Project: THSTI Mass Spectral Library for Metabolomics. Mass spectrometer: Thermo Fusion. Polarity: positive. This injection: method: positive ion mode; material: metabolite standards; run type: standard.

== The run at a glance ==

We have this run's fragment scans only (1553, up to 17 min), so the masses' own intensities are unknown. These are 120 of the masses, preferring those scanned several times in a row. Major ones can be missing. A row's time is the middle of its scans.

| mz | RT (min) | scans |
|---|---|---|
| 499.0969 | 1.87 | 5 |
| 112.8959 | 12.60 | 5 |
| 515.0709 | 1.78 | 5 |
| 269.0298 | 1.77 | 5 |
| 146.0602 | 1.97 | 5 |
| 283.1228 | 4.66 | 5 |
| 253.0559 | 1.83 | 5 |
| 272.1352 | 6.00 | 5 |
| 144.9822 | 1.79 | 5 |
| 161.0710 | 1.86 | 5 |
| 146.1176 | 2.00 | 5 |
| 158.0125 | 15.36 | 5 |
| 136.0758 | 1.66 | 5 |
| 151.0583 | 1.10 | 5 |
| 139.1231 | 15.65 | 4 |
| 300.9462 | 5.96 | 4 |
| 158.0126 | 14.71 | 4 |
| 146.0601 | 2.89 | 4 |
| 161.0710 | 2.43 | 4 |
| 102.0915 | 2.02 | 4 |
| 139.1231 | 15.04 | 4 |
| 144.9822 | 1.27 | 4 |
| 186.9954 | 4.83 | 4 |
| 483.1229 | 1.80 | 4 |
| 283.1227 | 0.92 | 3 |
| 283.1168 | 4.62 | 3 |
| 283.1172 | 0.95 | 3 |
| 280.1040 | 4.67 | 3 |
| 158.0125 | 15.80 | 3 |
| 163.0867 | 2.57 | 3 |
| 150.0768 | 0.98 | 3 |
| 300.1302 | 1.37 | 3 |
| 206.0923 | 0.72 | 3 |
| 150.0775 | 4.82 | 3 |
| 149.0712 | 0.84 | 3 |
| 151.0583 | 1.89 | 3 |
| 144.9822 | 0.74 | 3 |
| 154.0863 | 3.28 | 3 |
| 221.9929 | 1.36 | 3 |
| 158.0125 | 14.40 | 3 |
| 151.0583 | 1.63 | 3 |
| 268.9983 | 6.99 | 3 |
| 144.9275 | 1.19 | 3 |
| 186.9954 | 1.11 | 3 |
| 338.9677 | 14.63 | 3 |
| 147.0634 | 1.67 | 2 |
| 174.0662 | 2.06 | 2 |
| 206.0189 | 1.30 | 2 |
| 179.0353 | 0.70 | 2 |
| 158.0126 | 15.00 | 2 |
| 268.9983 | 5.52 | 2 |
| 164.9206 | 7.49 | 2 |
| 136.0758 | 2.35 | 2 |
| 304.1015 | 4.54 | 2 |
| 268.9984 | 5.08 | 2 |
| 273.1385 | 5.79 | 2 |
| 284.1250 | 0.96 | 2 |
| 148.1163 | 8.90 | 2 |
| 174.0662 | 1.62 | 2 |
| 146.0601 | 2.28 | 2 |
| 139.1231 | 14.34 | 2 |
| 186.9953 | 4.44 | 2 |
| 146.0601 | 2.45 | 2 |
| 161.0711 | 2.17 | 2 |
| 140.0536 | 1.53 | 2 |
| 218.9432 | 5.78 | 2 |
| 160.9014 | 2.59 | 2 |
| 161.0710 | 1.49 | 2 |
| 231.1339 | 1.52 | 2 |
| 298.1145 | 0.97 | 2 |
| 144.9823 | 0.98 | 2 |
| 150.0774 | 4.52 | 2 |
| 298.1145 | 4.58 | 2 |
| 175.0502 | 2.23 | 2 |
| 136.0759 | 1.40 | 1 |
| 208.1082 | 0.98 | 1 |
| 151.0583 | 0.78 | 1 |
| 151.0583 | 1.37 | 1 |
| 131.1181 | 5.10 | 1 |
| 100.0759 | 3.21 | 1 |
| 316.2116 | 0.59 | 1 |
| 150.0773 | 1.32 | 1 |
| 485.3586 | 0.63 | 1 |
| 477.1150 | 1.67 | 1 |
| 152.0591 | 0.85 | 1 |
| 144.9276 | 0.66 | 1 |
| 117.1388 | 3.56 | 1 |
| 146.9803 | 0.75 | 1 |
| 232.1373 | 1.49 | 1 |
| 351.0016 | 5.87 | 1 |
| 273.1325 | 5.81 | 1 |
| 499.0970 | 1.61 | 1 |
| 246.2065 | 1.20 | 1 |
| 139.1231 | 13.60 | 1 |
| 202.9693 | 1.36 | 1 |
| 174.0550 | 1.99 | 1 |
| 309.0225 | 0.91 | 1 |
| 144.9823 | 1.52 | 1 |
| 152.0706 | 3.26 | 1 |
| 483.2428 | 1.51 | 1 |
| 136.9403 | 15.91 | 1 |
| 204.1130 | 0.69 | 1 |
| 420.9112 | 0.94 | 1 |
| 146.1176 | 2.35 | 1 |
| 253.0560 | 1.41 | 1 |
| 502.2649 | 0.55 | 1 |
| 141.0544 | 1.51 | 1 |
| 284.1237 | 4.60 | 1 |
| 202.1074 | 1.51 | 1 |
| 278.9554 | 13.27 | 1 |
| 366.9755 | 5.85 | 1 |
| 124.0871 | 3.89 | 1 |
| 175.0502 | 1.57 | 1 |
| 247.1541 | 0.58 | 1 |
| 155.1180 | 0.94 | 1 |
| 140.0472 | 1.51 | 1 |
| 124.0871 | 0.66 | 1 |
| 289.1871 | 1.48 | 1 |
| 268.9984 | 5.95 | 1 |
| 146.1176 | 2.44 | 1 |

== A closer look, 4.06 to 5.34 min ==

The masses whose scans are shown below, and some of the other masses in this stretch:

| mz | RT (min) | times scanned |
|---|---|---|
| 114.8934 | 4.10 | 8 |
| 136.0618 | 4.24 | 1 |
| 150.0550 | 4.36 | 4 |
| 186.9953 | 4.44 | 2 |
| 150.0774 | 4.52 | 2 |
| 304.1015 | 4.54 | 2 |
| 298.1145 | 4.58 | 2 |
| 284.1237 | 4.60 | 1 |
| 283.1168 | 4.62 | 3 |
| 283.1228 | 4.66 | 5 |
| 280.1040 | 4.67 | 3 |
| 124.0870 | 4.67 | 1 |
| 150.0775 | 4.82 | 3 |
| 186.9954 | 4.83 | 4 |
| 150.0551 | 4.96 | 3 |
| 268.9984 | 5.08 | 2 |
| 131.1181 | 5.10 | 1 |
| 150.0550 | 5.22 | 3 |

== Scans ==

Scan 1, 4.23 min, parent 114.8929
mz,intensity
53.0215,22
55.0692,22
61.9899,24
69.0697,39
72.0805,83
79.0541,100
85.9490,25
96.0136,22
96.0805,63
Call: Unknown.

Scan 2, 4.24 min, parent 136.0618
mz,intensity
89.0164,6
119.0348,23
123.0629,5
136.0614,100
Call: Ion formula C5H6N5+; adduct and structure open. Confidence 1.00.
Peak formulas, by exact mass:
- 119.0348 C5H3N4+ (NH3 lost)
- 136.0614 precursor

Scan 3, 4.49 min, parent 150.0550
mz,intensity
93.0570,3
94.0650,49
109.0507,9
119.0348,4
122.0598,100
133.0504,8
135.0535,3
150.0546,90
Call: Ion C8H8NO2+, likely [M+H]+ of C8H7NO2; structure open. A better scan would help confirm this. Confidence 0.91.
Peak formulas, by exact mass:
- 94.0650 C6H8N+ (C2O2 lost)
- 122.0598 C7H8NO+ (CO lost)
- 150.0546 precursor
Ranked candidates for C8H7NO2 [M+H]+:
- 4-Hydroxymandelonitrile, N#CC(O)c1ccc(O)cc1 (31%)
- 4,7-dihydro-1H-indole-2,3-dione, O=C1NC2=C(CC=CC2)C1=O (5%)
- 6,7-dihydro-1H-indole-2,3-dione, O=C1NC2=C(C=CCC2)C1=O (3%)
- something else (61%)

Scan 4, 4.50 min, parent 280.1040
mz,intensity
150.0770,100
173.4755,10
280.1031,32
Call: Ion formula C11H14N5O4+; adduct and structure open. Another ion of the same compound would help confirm this. Confidence 0.93.

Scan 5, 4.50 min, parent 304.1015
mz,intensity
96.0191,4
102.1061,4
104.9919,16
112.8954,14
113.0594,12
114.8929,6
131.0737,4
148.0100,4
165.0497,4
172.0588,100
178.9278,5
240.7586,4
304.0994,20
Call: Losses from the precursor: C5H8O4 to 172.0588. Fragments with one fitting formula: 113.0594 C6H9O2+.

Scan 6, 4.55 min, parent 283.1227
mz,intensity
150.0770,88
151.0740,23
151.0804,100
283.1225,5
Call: Ion formula probably C12H19N4O2S+. Another ion of the same compound would help confirm this. Much of the strong signal is not assigned to this ion.

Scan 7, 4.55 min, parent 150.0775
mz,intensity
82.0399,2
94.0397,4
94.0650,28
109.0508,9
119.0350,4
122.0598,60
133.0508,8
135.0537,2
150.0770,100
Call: Ion C6H8N5+, likely [M+H]+ of C6H7N5; structure open.

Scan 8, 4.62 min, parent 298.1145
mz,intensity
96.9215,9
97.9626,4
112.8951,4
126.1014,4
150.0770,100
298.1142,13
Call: Ion formula C11H16N5O5+; adduct and structure open. Confidence 0.95. Class: Purine nucleosides.

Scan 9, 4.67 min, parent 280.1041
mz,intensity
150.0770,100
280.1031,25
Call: Ion formula probably C11H14N5O4+. Confidence 0.87.

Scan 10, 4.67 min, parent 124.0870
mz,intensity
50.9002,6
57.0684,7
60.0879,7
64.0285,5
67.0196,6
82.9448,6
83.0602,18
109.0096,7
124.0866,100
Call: Ion formula probably C6H10N3+.

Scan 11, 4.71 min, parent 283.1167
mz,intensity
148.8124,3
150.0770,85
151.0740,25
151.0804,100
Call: Losses from the precursor: C5H8O4 to 151.0740. Fragments with one fitting formula: 150.0770 C6H8N5+.

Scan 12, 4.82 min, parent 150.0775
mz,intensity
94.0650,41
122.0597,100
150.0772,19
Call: Ion C6H8N5+, likely [M+H]+ of C6H7N5; structure open. Confidence 0.99.
Peak formulas, by exact mass:
- 122.0597 C5H6N4+•
- 150.0772 precursor

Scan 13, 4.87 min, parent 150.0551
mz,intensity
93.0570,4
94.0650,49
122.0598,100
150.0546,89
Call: Ion formula C8H8NO2+; adduct and structure open. Confidence 1.00. Class: Pyridines and derivatives.
Peak formulas, by exact mass:
- 94.0650 C6H8N+ (C2O2 lost)
- 122.0598 C7H8NO+ (CO lost)
- 150.0546 precursor

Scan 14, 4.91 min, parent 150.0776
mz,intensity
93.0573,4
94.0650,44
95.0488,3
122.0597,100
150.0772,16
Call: Ion C6H8N5+, likely [M+H]+ of C6H7N5; structure open. Confidence 0.99.
Peak formulas, by exact mass:
- 122.0597 C5H6N4+•
- 150.0772 precursor
Ranked candidates for C6H7N5 [M+H]+:
- 3-methyladenine, Cn1cnc(N)c2ncnc1-2 (6%)
- 2-methyl-9H-purin-6-amine, Cc1nc(N)c2nc[nH]c2n1 (4%)
- something else (90%)

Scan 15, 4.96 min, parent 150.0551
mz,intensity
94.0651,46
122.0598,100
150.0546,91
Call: Ion formula C8H8NO2+; adduct and structure open. Confidence 1.00.
Peak formulas, by exact mass:
- 94.0651 C6H8N+ (C2O2 lost)
- 122.0598 C7H8NO+ (CO lost)
- 150.0546 precursor
Ranked candidates for C8H9NO3 [M+H-H2O]+:
- Pyridoxal, Cc1ncc(CO)c(C=O)c1O (16%)
- something else (84%)

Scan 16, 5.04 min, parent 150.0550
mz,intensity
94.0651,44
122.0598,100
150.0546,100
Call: Ion C8H8NO2+, likely [M+H]+ of C8H7NO2; structure open. Confidence 0.95.
Peak formulas, by exact mass:
- 94.0651 C6H8N+ (C2O2 lost)
- 122.0598 C7H8NO+ (CO lost)
- 150.0546 precursor
Ranked candidates for C8H7NO2 [M+H]+:
- 4-Hydroxymandelonitrile, N#CC(O)c1ccc(O)cc1 (34%)
- 4,7-dihydro-1H-indole-2,3-dione, O=C1NC2=C(CC=CC2)C1=O (6%)
- 6,7-dihydro-1H-indole-2,3-dione, O=C1NC2=C(C=CCC2)C1=O (4%)
- something else (56%)

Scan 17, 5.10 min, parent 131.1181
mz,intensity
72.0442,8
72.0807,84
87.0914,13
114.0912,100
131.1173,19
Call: C6H14N2O, seen as [M+H]+; assigned to N-acetylputrescine, CC(=O)NCCCCN. Confidence 1.00. Class: Carboximidic acids and derivatives.
Peak formulas, by exact mass:
- 72.0442 C3H6NO+ (C3H9N lost)
- 72.0807 C4H10N+ (*CCCCN)
- 87.0914 C4H11N2+ (C2H4O lost)
- 114.0912 C6H12NO+ (NH3 lost)
- 131.1173 precursor
Ranked candidates for C6H14N2O [M+H]+:
- N-acetylputrescine, CC(=O)NCCCCN (100%)
- something else (0%)

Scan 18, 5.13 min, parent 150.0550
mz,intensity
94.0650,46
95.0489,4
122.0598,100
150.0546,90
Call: Ion formula C8H8NO2+; adduct and structure open. Confidence 1.00. Class: Pyridines and derivatives.
Peak formulas, by exact mass:
- 94.0650 C6H8N+ (C2O2 lost)
- 95.0489 C6H7O+ (C2HNO lost)
- 122.0598 C7H8NO+ (CO lost)
- 150.0546 precursor

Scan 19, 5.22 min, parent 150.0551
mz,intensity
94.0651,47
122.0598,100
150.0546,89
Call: Ion C8H8NO2+, likely [M+H]+ of C8H7NO2; structure open. Confidence 0.92.
Peak formulas, by exact mass:
- 94.0651 C6H8N+ (C2O2 lost)
- 122.0598 C7H8NO+ (CO lost)
- 150.0546 precursor
Ranked candidates for C8H7NO2 [M+H]+:
- 6,7-dihydro-1H-indole-2,3-dione, O=C1NC2=C(C=CCC2)C1=O (28%)
- 3-methyl-2H-furo[3,2-c]pyridin-4-one, CC1=C2C(=O)N=CC=C2OC1 (7%)
- 2-methylpyridine-3,5-dicarbaldehyde, Cc1ncc(C=O)cc1C=O (5%)
- something else (60%)

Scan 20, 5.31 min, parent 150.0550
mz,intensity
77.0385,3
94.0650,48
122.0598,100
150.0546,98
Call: Ion formula C8H8NO2+; adduct and structure open. Confidence 1.00.
Peak formulas, by exact mass:
- 94.0650 C6H8N+ (C2O2 lost)
- 122.0598 C7H8NO+ (CO lost)
- 150.0546 precursor

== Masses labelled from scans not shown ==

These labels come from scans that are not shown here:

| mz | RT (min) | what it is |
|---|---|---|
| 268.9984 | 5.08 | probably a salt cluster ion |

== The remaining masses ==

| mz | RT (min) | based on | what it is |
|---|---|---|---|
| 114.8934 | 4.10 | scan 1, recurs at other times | unknown (perhaps background, or a peak's tail) |
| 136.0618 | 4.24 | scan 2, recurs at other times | C5H6N5+ (perhaps background, or a peak's tail) |
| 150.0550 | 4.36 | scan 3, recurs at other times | probably C8H7NO2 [M+H]+ (perhaps background, or a peak's tail) |
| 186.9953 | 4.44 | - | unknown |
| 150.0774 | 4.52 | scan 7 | probably C6H7N5 [M+H]+ |
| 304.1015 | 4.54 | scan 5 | unknown |
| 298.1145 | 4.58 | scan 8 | C11H16N5O5+ |
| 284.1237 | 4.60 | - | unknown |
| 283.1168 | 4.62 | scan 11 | unknown |
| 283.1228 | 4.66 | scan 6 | tentatively C12H19N4O2S+ (the spectrum may be mixed) |
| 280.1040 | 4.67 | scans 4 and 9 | probably C11H14N5O4+ |
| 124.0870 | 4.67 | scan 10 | tentatively C6H10N3+ |
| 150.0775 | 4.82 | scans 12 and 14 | probably C6H7N5 [M+H]+ |
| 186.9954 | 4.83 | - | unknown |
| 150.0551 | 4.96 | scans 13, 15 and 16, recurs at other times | probably C8H7NO2 [M+H]+ (perhaps background, or a peak's tail) |
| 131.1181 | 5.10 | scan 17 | N-acetylputrescine, C6H14N2O [M+H]+ |
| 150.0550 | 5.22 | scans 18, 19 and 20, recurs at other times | probably C8H7NO2 [M+H]+ (perhaps background, or a peak's tail) |